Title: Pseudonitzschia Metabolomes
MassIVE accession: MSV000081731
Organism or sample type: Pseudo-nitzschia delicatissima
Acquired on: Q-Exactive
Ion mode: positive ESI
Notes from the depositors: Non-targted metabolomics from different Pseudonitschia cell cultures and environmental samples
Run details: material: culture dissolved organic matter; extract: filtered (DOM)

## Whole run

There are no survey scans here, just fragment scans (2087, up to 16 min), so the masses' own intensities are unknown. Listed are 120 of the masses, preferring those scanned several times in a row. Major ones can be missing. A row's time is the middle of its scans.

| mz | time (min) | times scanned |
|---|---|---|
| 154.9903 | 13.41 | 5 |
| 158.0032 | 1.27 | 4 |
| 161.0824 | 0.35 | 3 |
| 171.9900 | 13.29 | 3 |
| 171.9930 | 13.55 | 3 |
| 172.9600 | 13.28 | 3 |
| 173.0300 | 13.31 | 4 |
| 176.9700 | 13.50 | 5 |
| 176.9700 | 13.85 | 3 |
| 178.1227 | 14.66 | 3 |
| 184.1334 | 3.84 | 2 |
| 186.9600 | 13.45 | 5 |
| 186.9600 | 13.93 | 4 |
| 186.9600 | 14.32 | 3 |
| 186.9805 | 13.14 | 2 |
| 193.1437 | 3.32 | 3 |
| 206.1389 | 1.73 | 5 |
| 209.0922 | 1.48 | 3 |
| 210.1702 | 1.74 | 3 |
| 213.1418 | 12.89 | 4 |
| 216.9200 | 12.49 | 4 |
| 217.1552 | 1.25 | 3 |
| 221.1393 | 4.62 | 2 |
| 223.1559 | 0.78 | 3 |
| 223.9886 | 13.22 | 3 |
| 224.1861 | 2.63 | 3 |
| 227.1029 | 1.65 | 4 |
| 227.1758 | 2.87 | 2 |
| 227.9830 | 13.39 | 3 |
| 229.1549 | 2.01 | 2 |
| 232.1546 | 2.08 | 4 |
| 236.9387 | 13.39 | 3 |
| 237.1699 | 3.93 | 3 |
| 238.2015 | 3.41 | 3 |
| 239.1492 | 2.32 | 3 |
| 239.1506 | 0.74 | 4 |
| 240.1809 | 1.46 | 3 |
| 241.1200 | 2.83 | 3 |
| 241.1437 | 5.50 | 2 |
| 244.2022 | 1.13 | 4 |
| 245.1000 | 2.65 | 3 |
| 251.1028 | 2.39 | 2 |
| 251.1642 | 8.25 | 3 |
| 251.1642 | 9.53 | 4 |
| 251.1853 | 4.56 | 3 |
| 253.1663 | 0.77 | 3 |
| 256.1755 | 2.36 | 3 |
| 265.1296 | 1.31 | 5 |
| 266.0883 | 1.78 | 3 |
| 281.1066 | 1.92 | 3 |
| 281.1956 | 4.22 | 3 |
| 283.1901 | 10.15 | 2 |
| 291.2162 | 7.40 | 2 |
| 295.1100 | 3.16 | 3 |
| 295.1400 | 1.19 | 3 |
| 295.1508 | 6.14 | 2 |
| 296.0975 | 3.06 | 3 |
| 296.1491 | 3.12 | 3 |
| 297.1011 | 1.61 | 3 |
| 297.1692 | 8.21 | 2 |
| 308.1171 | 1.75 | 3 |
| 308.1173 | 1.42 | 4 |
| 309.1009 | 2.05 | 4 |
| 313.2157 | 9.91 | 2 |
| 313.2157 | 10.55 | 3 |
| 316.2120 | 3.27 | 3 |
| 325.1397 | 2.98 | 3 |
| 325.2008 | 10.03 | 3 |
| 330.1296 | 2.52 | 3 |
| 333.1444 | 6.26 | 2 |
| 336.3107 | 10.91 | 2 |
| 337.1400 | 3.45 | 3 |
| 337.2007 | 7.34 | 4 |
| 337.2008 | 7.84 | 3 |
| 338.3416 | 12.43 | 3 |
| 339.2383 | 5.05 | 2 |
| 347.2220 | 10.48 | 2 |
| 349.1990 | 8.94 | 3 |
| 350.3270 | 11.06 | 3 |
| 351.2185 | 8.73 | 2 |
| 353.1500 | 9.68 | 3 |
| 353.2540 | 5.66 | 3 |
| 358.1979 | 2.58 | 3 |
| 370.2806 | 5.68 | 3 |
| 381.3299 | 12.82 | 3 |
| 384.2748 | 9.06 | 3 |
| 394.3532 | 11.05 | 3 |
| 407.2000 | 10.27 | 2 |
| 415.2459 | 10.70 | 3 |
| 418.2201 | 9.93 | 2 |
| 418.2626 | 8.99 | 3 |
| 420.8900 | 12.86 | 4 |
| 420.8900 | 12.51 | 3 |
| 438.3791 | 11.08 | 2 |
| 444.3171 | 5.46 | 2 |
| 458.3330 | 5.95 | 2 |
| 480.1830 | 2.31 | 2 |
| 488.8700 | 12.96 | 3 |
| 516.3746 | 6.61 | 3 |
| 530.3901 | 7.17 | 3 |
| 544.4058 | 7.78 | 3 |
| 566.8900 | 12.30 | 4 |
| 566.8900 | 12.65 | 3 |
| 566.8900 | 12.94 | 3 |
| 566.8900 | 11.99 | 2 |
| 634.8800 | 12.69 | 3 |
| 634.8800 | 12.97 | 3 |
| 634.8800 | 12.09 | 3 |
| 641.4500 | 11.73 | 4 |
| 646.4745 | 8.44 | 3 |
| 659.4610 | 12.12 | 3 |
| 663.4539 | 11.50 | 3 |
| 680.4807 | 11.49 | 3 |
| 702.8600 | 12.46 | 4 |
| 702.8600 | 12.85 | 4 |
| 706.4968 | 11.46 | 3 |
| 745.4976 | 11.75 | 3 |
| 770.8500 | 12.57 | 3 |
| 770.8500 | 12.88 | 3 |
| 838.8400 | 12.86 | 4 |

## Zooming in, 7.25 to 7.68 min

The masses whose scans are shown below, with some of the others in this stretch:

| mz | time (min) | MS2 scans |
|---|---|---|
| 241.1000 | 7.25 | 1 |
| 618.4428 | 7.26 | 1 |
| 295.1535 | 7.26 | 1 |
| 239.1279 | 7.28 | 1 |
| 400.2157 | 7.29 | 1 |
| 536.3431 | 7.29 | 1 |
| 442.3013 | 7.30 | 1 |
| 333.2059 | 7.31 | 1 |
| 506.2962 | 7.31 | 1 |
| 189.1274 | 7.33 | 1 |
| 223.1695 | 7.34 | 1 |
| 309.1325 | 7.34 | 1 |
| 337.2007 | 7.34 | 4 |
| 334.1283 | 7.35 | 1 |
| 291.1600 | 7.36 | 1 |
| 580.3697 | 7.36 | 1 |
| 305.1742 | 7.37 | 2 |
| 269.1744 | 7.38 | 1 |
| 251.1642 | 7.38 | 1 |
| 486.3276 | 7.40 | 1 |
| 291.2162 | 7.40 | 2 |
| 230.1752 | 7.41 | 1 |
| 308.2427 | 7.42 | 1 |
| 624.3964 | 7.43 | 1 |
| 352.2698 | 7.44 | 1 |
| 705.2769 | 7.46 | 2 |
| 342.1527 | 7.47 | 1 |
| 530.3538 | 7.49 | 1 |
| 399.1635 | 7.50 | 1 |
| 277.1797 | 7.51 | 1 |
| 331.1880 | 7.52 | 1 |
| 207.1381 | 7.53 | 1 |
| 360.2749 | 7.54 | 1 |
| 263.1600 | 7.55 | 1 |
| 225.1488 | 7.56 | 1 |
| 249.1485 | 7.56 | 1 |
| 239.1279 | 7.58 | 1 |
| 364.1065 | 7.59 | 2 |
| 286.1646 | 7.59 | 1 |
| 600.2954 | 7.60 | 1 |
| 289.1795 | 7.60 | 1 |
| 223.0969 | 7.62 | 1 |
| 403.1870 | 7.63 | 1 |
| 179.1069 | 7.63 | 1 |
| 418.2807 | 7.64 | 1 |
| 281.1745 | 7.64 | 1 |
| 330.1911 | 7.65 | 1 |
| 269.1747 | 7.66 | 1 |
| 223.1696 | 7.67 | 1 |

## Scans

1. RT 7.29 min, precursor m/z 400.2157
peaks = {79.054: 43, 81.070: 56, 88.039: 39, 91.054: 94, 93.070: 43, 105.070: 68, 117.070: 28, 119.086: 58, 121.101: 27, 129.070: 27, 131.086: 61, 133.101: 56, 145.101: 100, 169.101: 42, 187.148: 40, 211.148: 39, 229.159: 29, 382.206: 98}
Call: The ion is C20H34NO5S+. Confidence 0.96.
Peaks: 382.206 C20H32NO4S+ loss of H2O; 229.159 C16H21O+; 211.148 C16H19+; 187.148 C14H19+; 169.101 C13H13+; 145.101 C11H13+; 133.101 C10H13+; 131.086 C10H11+; 129.070 C10H9+; 121.101 C9H13+; 119.086 C9H11+; 117.070 C9H9+; 105.070 C8H9+; 93.070 C7H9+; 91.054 C7H7+; 88.039 C3H6NO2+; 81.070 C6H9+; 79.054 C6H7+

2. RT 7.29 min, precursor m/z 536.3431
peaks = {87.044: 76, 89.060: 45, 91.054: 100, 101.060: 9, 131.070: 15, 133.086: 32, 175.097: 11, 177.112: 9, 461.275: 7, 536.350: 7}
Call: Likely formula C26H46O10 ([M+NH4]+, ion C26H50NO10+). Confidence 0.95. Likely class: Benzene and substituted derivatives.
Peaks: 461.275 C23H41O9+ loss of C3H9NO; 177.112 C8H17O4+; 175.097 C8H15O4+; 133.086 C6H13O3+; 131.070 C6H11O3+; 101.060 C5H9O2+; 91.054 C7H7+; 89.060 C4H9O2+; 87.044 C4H7O2+
Chance of each structure for C26H46O10 [M+NH4]+: OCCOCCOCCOCCOCCOCCOCCOCCOCCCOCc1ccccc1, p=21%; OCCOCCOCCOCCOCCOCCOCCOCCOCCOCCc1ccccc1, p=5%; COCCOCCOCCOCCOCCOCCOCCOCCOCCOCc1ccccc1, p=3%; other, p=71%

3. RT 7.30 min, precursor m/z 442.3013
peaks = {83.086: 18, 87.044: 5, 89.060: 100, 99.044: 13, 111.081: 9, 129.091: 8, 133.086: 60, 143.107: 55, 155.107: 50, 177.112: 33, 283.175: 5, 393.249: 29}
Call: Likely formula C20H40O9 ([M+NH4]+, ion C20H44NO9+). Confidence 0.96.
Peaks: 393.249 C19H37O8+; 283.175 C12H27O7+; 177.112 C8H17O4+; 155.107 C9H15O2+; 143.107 C8H15O2+; 133.086 C6H13O3+; 129.091 C7H13O2+; 111.081 C7H11O+; 99.044 C5H7O2+; 89.060 C4H9O2+; 87.044 C4H7O2+; 83.086 C6H11+

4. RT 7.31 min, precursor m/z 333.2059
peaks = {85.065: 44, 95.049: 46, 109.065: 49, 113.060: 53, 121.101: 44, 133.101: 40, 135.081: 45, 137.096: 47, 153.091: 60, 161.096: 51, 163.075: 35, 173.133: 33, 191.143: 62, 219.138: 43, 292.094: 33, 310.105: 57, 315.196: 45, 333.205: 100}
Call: The ion is C20H29O4+. Confidence 0.98.
Peaks: 333.205 C20H29O4+ precursor; 315.196 C20H27O3+ loss of H2O; 219.138 C14H19O2+; 191.143 C13H19O+; 173.133 C13H17+; 163.075 C10H11O2+; 161.096 C11H13O+; 153.091 C9H13O2+; 137.096 C9H13O+; 135.081 C9H11O+; 133.101 C10H13+; 121.101 C9H13+; 113.060 C6H9O2+; 109.065 C7H9O+; 95.049 C6H7O+; 85.065 C5H9O+

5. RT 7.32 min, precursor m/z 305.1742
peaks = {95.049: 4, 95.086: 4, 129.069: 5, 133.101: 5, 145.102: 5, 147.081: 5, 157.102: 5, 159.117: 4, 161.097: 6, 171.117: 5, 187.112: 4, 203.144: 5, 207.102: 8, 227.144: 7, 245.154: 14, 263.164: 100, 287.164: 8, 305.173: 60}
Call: The ion is C18H25O4+. Confidence 1.00.
Peaks: 305.173 C18H25O4+ precursor; 287.164 C18H23O3+ loss of H2O; 263.164 C16H23O3+ loss of C2H2O; 245.154 C16H21O2+ loss of C2H4O2; 227.144 C16H19O+ loss of C2H6O3; 207.102 C12H15O3+ loss of C6H10O; 203.144 C14H19O+; 187.112 C13H15O+; 171.117 C13H15+; 161.097 C11H13O+; 159.117 C12H15+; 157.102 C12H13+; 147.081 C10H11O+; 145.102 C11H13+; 133.101 C10H13+; 129.069 C10H9+; 95.086 C7H11+; 95.049 C6H7O+

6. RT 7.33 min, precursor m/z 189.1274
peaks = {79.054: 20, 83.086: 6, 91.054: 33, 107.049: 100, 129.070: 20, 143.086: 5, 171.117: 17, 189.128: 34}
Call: Putatively Cyclohexylphenylketone (C13H16O, [M+H]+): O=C(c1ccccc1)C1CCCCC1 No standard was run, so an isomer is possible.
Peaks: 189.128 C13H17O+ precursor; 171.117 C13H15+ loss of H2O; 143.086 C11H11+ loss of C2H6O; 129.070 C10H9+ loss of C3H8O; 107.049 C7H7O+ loss of C6H10; 91.054 C7H7+ loss of C6H10O; 83.086 C6H11+; 79.054 C6H7+

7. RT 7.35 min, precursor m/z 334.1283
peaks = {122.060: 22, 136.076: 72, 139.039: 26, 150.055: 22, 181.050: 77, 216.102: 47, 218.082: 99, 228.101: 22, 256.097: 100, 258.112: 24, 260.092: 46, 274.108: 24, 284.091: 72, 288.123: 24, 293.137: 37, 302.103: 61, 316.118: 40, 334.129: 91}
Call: Likely formula C17H19NO6 ([M+H]+, ion C17H20NO6+). Confidence 0.83.
Peaks: 334.129 C17H20NO6+ precursor; 316.118 C17H18NO5+ loss of H2O; 302.103 C16H16NO5+ loss of CH4O; 288.123 C16H18NO4+ loss of CH2O2; 284.091 C16H14NO4+; 274.108 C15H16NO4+ loss of C2H4O2; 260.092 C14H14NO4+ loss of C3H6O2; 258.112 C15H16NO3+ loss of C2H4O3; 256.097 C15H14NO3+ loss of C2H6O3; 228.101 C14H14NO2+; 218.082 C12H12NO3+; 216.102 C13H14NO2+; 181.050 C9H9O4+; 150.055 C8H8NO2+; 139.039 C7H7O3+; 136.076 C8H10NO+; 122.060 C7H8NO+

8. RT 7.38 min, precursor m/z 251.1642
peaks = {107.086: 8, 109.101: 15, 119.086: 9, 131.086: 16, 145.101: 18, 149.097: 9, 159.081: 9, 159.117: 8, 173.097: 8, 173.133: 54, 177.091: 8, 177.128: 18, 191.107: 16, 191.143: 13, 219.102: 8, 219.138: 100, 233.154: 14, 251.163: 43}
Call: Likely formula C15H22O3 ([M+H]+, ion C15H23O3+). Confidence 0.91.
Peaks: 251.163 C15H23O3+ precursor; 233.154 C15H21O2+ loss of H2O; 219.138 C14H19O2+ loss of CH4O; 191.143 C13H19O+ loss of C2H4O2; 191.107 C12H15O2+ loss of C3H8O; 177.128 C12H17O+ loss of C3H6O2; 177.091 C11H13O2+ loss of C4H10O; 173.133 C13H17+ loss of C2H6O3; 173.097 C12H13O+; 159.117 C12H15+ loss of C3H8O3; 149.097 C10H13O+; 145.101 C11H13+; 131.086 C10H11+; 119.086 C9H11+; 109.101 C8H13+; 107.086 C8H11+

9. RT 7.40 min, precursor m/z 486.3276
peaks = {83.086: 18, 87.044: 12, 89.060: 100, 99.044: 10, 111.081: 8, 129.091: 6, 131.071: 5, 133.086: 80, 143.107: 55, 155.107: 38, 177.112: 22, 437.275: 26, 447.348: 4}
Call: Likely formula C22H44O10 ([M+NH4]+, ion C22H48NO10+). Confidence 0.98.
Peaks: 437.275 C21H41O9+; 177.112 C8H17O4+; 155.107 C9H15O2+; 143.107 C8H15O2+; 133.086 C6H13O3+; 131.071 C6H11O3+; 129.091 C7H13O2+; 111.081 C7H11O+; 99.044 C5H7O2+; 89.060 C4H9O2+; 87.044 C4H7O2+; 83.086 C6H11+

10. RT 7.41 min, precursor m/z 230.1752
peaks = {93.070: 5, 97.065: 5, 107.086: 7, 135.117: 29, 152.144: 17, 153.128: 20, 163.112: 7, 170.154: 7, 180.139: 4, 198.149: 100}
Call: Likely formula C12H23NO3 ([M+H]+, ion C12H24NO3+). Confidence 1.00.
Peaks: 198.149 C11H20NO2+ loss of CH4O; 180.139 C11H18NO+; 170.154 C10H20NO+ loss of C2H4O2; 163.112 C11H15O+; 153.128 C10H17O+ loss of C2H7NO2; 152.144 C10H18N+ loss of C2H6O3; 135.117 C10H15+; 107.086 C8H11+; 97.065 C6H9O+; 93.070 C7H9+

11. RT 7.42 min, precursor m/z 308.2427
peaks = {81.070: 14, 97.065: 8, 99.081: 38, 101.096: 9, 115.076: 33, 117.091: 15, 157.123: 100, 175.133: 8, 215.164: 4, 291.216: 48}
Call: Likely formula C15H30O5 ([M+NH4]+, ion C15H34NO5+). Confidence 0.92.
Peaks: 291.216 C15H31O5+ loss of NH3; 215.164 C12H23O3+; 175.133 C9H19O3+; 157.123 C9H17O2+; 117.091 C6H13O2+; 115.076 C6H11O2+; 101.096 C6H13O+; 99.081 C6H11O+; 97.065 C6H9O+; 81.070 C6H9+

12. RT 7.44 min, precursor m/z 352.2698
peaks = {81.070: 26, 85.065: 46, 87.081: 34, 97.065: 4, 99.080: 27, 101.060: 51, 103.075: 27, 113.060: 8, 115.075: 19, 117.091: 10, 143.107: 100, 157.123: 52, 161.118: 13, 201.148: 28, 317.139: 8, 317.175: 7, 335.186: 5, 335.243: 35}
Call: Likely formula C17H34O6 ([M+NH4]+, ion C17H38NO6+). Confidence 0.96. Likely class: Organooxygen compounds.
Peaks: 335.243 C17H35O6+ loss of NH3; 161.118 C8H17O3+; 157.123 C9H17O2+; 143.107 C8H15O2+; 117.091 C6H13O2+; 115.075 C6H11O2+; 113.060 C6H9O2+; 103.075 C5H11O2+; 101.060 C5H9O2+; 99.080 C6H11O+; 97.065 C6H9O+; 87.081 C5H11O+; 85.065 C5H9O+; 81.070 C6H9+

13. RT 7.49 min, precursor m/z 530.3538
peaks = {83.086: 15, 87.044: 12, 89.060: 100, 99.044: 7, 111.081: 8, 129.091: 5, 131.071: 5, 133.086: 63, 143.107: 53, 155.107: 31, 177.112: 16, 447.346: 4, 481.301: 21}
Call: Likely formula C24H48O11 ([M+NH4]+, ion C24H52NO11+). Confidence 0.95.
Peaks: 481.301 C23H45O10+; 177.112 C8H17O4+; 155.107 C9H15O2+; 143.107 C8H15O2+; 133.086 C6H13O3+; 131.071 C6H11O3+; 129.091 C7H13O2+; 111.081 C7H11O+; 99.044 C5H7O2+; 89.060 C4H9O2+; 87.044 C4H7O2+; 83.086 C6H11+

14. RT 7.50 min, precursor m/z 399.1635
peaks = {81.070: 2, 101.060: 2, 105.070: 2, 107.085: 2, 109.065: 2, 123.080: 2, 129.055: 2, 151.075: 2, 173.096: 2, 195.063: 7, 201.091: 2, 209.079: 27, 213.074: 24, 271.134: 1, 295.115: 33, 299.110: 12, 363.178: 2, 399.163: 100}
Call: Likely formula C17H28O9 ([M+Na]+, ion C17H28NaO9+). Confidence 0.97. Likely class: Carboxylic acids and derivatives.
Peaks: 399.163 C17H28NaO9+ precursor; 299.110 C12H20NaO7+; 295.115 C13H20NaO6+; 213.074 C8H14NaO5+; 209.079 C9H14NaO4+; 201.091 C13H13O2+; 195.063 C8H12NaO4+; 173.096 C12H13O+; 151.075 C9H11O2+; 129.055 C6H9O3+; 123.080 C8H11O+; 109.065 C7H9O+; 107.085 C8H11+; 105.070 C8H9+; 101.060 C5H9O2+; 81.070 C6H9+
Chance of each structure for C17H28O9 [M+Na]+: COC(=O)CC(C)OC(=O)CC(C)OC(=O)CC(C)OC(=O)CC(C)O (in silico), p=15%; other, p=85%

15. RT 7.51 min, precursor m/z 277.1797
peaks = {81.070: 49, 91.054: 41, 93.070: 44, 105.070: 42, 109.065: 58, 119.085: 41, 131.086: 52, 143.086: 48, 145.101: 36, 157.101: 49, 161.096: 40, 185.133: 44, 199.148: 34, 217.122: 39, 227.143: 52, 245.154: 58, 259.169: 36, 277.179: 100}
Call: The ion is C17H25O3+. Confidence 1.00.
Peaks: 277.179 C17H25O3+ precursor; 259.169 C17H23O2+ loss of H2O; 245.154 C16H21O2+ loss of CH4O; 227.143 C16H19O+; 217.122 C14H17O2+ loss of C3H8O; 199.148 C15H19+ loss of C2H6O3; 185.133 C14H17+ loss of C3H8O3; 161.096 C11H13O+; 157.101 C12H13+; 145.101 C11H13+; 143.086 C11H11+; 131.086 C10H11+; 119.085 C9H11+; 109.065 C7H9O+; 105.070 C8H9+; 93.070 C7H9+; 91.054 C7H7+; 81.070 C6H9+

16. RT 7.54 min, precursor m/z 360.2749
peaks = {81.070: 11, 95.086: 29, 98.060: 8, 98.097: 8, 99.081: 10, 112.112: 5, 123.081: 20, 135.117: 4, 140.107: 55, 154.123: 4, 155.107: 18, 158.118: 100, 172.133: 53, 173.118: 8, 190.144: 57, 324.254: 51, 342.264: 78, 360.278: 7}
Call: Likely formula C19H37NO5 ([M+H]+, ion C19H38NO5+). Confidence 0.98.
Peaks: 360.278 C19H38NO5+ precursor; 342.264 C19H36NO4+ loss of H2O; 324.254 C19H34NO3+ loss of 2 H2O; 190.144 C9H20NO3+; 173.118 C9H17O3+; 172.133 C9H18NO2+; 158.118 C8H16NO2+; 155.107 C9H15O2+; 154.123 C9H16NO+; 140.107 C8H14NO+; 135.117 C10H15+; 123.081 C8H11O+; 112.112 C7H14N+; 99.081 C6H11O+; 98.097 C6H12N+; 98.060 C5H8NO+; 95.086 C7H11+; 81.070 C6H9+

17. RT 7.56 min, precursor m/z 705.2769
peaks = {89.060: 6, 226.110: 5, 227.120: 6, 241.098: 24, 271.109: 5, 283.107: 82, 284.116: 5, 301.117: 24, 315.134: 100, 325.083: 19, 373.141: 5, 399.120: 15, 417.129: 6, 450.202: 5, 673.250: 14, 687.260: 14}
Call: Likely formula C36H40N4O11 ([M+H]+, ion C36H41N4O11+). Confidence 0.84.
Peaks: 673.250 C35H37N4O10+ loss of CH4O; 450.202 C25H28N3O5+; 417.129 C20H21N2O8+; 399.120 C20H19N2O7+; 373.141 C19H21N2O6+; 325.083 C17H13N2O5+; 315.134 C17H19N2O4+; 301.117 C16H17N2O4+; 283.107 C16H15N2O3+; 271.109 C15H15N2O3+; 241.098 C14H13N2O2+; 89.060 C4H9O2+

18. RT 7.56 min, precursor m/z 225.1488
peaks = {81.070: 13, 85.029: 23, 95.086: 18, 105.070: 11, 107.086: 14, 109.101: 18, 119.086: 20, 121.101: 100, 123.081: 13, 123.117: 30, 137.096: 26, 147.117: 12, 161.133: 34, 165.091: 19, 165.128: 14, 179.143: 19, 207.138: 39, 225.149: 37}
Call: Level 3: related to the [M+H]+ ion of Walleminone, C=C1CC(O)C(O)C(C)C(=O)CC2C1CC2(C)C, with -C2H4 (-28.0313 Da). That gives C13H20O3 ([M+H]+). The scaffold is a hypothesis.
Peaks: 225.149 C13H21O3+ precursor; 207.138 C13H19O2+ loss of H2O; 179.143 C12H19O+ loss of CH2O2; 165.091 C10H13O2+ loss of C3H8O; 161.133 C12H17+ loss of CH2O2 + H2O; 147.117 C11H15+ loss of C2H6O3; 137.096 C9H13O+ loss of C4H8O2; 123.117 C9H15+; 123.081 C8H11O+; 121.101 C9H13+; 119.086 C9H11+; 109.101 C8H13+; 107.086 C8H11+; 105.070 C8H9+; 95.086 C7H11+; 85.029 C4H5O2+; 81.070 C6H9+

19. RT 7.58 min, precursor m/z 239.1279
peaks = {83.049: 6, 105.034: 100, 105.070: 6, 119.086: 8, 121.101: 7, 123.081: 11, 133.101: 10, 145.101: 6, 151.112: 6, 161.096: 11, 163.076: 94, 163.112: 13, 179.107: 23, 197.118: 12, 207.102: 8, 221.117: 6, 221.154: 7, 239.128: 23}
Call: Likely formula C13H18O4 ([M+H]+, ion C13H19O4+). Confidence 0.98. Likely class: Benzene and substituted derivatives.
Peaks: 239.128 C13H19O4+ precursor; 221.117 C13H17O3+ loss of H2O; 207.102 C12H15O3+ loss of CH4O; 197.118 C11H17O3+ loss of C2H2O; 179.107 C11H15O2+ loss of C2H4O2; 163.112 C11H15O+ loss of C2H4O3; 163.076 C10H11O2+ loss of C3H8O2; 161.096 C11H13O+ loss of C2H6O3; 151.112 C10H15O+ loss of C3H4O3; 145.101 C11H13+ loss of C2H6O4; 133.101 C10H13+; 123.081 C8H11O+; 121.101 C9H13+; 119.086 C9H11+; 105.070 C8H9+; 105.034 C7H5O+; 83.049 C5H7O+

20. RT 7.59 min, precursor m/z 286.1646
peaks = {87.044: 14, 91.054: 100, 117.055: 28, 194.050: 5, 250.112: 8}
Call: The ion is C14H24NO5+. Confidence 1.00.
Peaks: 117.055 C5H9O3+; 91.054 C7H7+; 87.044 C4H7O2+

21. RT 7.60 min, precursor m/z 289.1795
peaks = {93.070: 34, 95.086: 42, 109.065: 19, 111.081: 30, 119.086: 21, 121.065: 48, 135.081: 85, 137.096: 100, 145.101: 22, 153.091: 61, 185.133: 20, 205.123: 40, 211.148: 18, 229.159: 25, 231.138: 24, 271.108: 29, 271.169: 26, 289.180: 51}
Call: The ion is C18H25O3+. Confidence 1.00.
Peaks: 289.180 C18H25O3+ precursor; 271.169 C18H23O2+ loss of H2O; 231.138 C15H19O2+ loss of C3H6O; 229.159 C16H21O+ loss of C2H4O2; 211.148 C16H19+ loss of C2H6O3; 205.123 C13H17O2+ loss of C5H8O; 185.133 C14H17+; 153.091 C9H13O2+; 145.101 C11H13+; 137.096 C9H13O+; 135.081 C9H11O+; 121.065 C8H9O+; 119.086 C9H11+; 111.081 C7H11O+; 109.065 C7H9O+; 95.086 C7H11+; 93.070 C7H9+

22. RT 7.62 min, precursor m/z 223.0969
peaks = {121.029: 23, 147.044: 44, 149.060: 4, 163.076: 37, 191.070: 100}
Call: The ion is C12H15O4+. Confidence 1.00.
Peaks: 191.070 C11H11O3+ loss of CH4O; 163.076 C10H11O2+ loss of C2H4O2; 149.060 C9H9O2+ loss of C3H6O2; 147.044 C9H7O2+ loss of C3H8O2; 121.029 C7H5O2+

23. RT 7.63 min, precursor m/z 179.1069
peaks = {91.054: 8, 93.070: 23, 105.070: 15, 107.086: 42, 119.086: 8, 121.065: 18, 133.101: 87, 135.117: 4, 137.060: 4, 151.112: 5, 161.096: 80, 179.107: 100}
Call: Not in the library, but it fragments like Loliolide (CC1(C)CC(O)CC2(C)OC(=O)C=C12) offset by -18.0106 = -H2O. Ion formula C11H15O2+. Reads as water lost: an anhydro form, or an in-source dehydration ion of the same compound. Treat the relationship as a lead only.
Peaks: 179.107 C11H15O2+ precursor; 161.096 C11H13O+ loss of H2O; 151.112 C10H15O+ loss of CO; 137.060 C8H9O2+ loss of C3H6; 135.117 C10H15+ loss of CO2; 133.101 C10H13+ loss of CH2O2; 121.065 C8H9O+ loss of C3H6O; 119.086 C9H11+ loss of C2H4O2; 107.086 C8H11+ loss of C3H4O2; 105.070 C8H9+ loss of C3H6O2; 93.070 C7H9+ loss of C4H6O2; 91.054 C7H7+ loss of C4H8O2

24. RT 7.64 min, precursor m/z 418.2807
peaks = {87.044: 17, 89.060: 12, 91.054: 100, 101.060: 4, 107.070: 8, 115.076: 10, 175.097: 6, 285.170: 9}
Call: Likely formula C21H36O7 ([M+NH4]+, ion C21H40NO7+). Confidence 0.92.
Peaks: 285.170 C15H25O5+; 175.097 C8H15O4+; 115.076 C6H11O2+; 107.070 C4H11O3+; 101.060 C5H9O2+; 91.054 C7H7+; 89.060 C4H9O2+; 87.044 C4H7O2+

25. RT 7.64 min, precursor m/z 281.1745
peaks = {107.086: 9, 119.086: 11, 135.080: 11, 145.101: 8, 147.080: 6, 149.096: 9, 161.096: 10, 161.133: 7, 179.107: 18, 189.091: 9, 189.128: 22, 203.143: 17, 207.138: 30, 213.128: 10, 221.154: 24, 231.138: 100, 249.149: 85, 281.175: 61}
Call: The ion is C16H25O4+. Confidence 1.00.
Peaks: 281.175 C16H25O4+ precursor; 249.149 C15H21O3+ loss of CH4O; 231.138 C15H19O2+; 221.154 C14H21O2+ loss of C2H4O2; 213.128 C15H17O+; 207.138 C13H19O2+ loss of C3H6O2; 203.143 C14H19O+ loss of C2H6O3; 189.128 C13H17O+ loss of C3H8O3; 179.107 C11H15O2+; 161.133 C12H17+; 161.096 C11H13O+; 149.096 C10H13O+; 147.080 C10H11O+; 145.101 C11H13+; 135.080 C9H11O+; 119.086 C9H11+; 107.086 C8H11+

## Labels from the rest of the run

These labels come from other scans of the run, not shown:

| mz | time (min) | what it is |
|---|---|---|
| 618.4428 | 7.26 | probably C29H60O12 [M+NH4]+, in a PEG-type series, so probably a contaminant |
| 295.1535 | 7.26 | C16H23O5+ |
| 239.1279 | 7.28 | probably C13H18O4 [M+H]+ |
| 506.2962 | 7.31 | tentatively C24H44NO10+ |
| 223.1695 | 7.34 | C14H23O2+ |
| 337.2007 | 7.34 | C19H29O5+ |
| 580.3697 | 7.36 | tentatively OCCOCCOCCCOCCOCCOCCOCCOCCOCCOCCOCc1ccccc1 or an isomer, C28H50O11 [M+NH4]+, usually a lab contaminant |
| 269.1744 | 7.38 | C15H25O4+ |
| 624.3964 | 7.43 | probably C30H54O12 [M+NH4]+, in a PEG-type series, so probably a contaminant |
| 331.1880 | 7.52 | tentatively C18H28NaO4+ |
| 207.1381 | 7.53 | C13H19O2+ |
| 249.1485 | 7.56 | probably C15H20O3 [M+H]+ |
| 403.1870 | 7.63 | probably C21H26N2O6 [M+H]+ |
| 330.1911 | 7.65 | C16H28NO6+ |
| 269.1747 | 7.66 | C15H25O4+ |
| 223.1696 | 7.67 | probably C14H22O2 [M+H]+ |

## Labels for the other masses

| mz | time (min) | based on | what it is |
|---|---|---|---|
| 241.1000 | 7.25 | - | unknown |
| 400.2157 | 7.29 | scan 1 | C20H34NO5S+ |
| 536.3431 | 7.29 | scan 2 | probably C26H46O10 [M+NH4]+, in a PEG-type series, so probably a contaminant |
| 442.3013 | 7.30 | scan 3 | probably C20H40O9 [M+NH4]+ |
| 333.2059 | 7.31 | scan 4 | C20H29O4+ |
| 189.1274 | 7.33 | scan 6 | putatively Cyclohexylphenylketone, C13H16O [M+H]+ |
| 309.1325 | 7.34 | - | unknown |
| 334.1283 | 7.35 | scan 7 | probably C17H19NO6 [M+H]+ |
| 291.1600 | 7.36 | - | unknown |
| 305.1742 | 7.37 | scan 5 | C18H25O4+ |
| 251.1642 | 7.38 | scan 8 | probably C15H22O3 [M+H]+ |
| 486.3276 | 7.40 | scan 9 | probably C22H44O10 [M+NH4]+ |
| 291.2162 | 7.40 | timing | probably [M+H]+ of the molecule that gives 308.2427 (C15H30O5) |
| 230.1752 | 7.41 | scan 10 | probably C12H23NO3 [M+H]+ |
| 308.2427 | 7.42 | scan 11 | probably C15H30O5 [M+NH4]+ |
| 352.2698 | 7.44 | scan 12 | probably C17H34O6 [M+NH4]+ |
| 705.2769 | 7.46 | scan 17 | probably C36H40N4O11 [M+H]+ |
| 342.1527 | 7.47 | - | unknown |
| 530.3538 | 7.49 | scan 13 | probably C24H48O11 [M+NH4]+ |
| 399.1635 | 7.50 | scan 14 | probably C17H28O9 [M+Na]+ |
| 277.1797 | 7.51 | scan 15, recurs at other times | C17H25O3+ (perhaps background, or a peak's tail) |
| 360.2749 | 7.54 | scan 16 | probably C19H37NO5 [M+H]+ |
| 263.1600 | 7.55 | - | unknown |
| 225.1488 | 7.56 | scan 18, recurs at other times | probably C13H20O3 [M+H]+ (perhaps background, or a peak's tail) |
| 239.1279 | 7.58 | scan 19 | probably C13H18O4 [M+H]+ |
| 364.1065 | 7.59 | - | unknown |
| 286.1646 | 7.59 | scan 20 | C14H24NO5+ |
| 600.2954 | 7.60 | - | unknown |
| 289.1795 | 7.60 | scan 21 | C18H25O3+ |
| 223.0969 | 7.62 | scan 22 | C12H15O4+ |
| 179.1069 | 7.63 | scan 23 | C11H15O2+ |
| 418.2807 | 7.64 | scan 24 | probably C21H36O7 [M+NH4]+ |
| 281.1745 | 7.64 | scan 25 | C16H25O4+ |

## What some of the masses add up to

- At 7.42 min, 2 masses probably come from one molecule, C15H30O5: 308.2427 [M+NH4]+ and 291.2162 [M+H]+.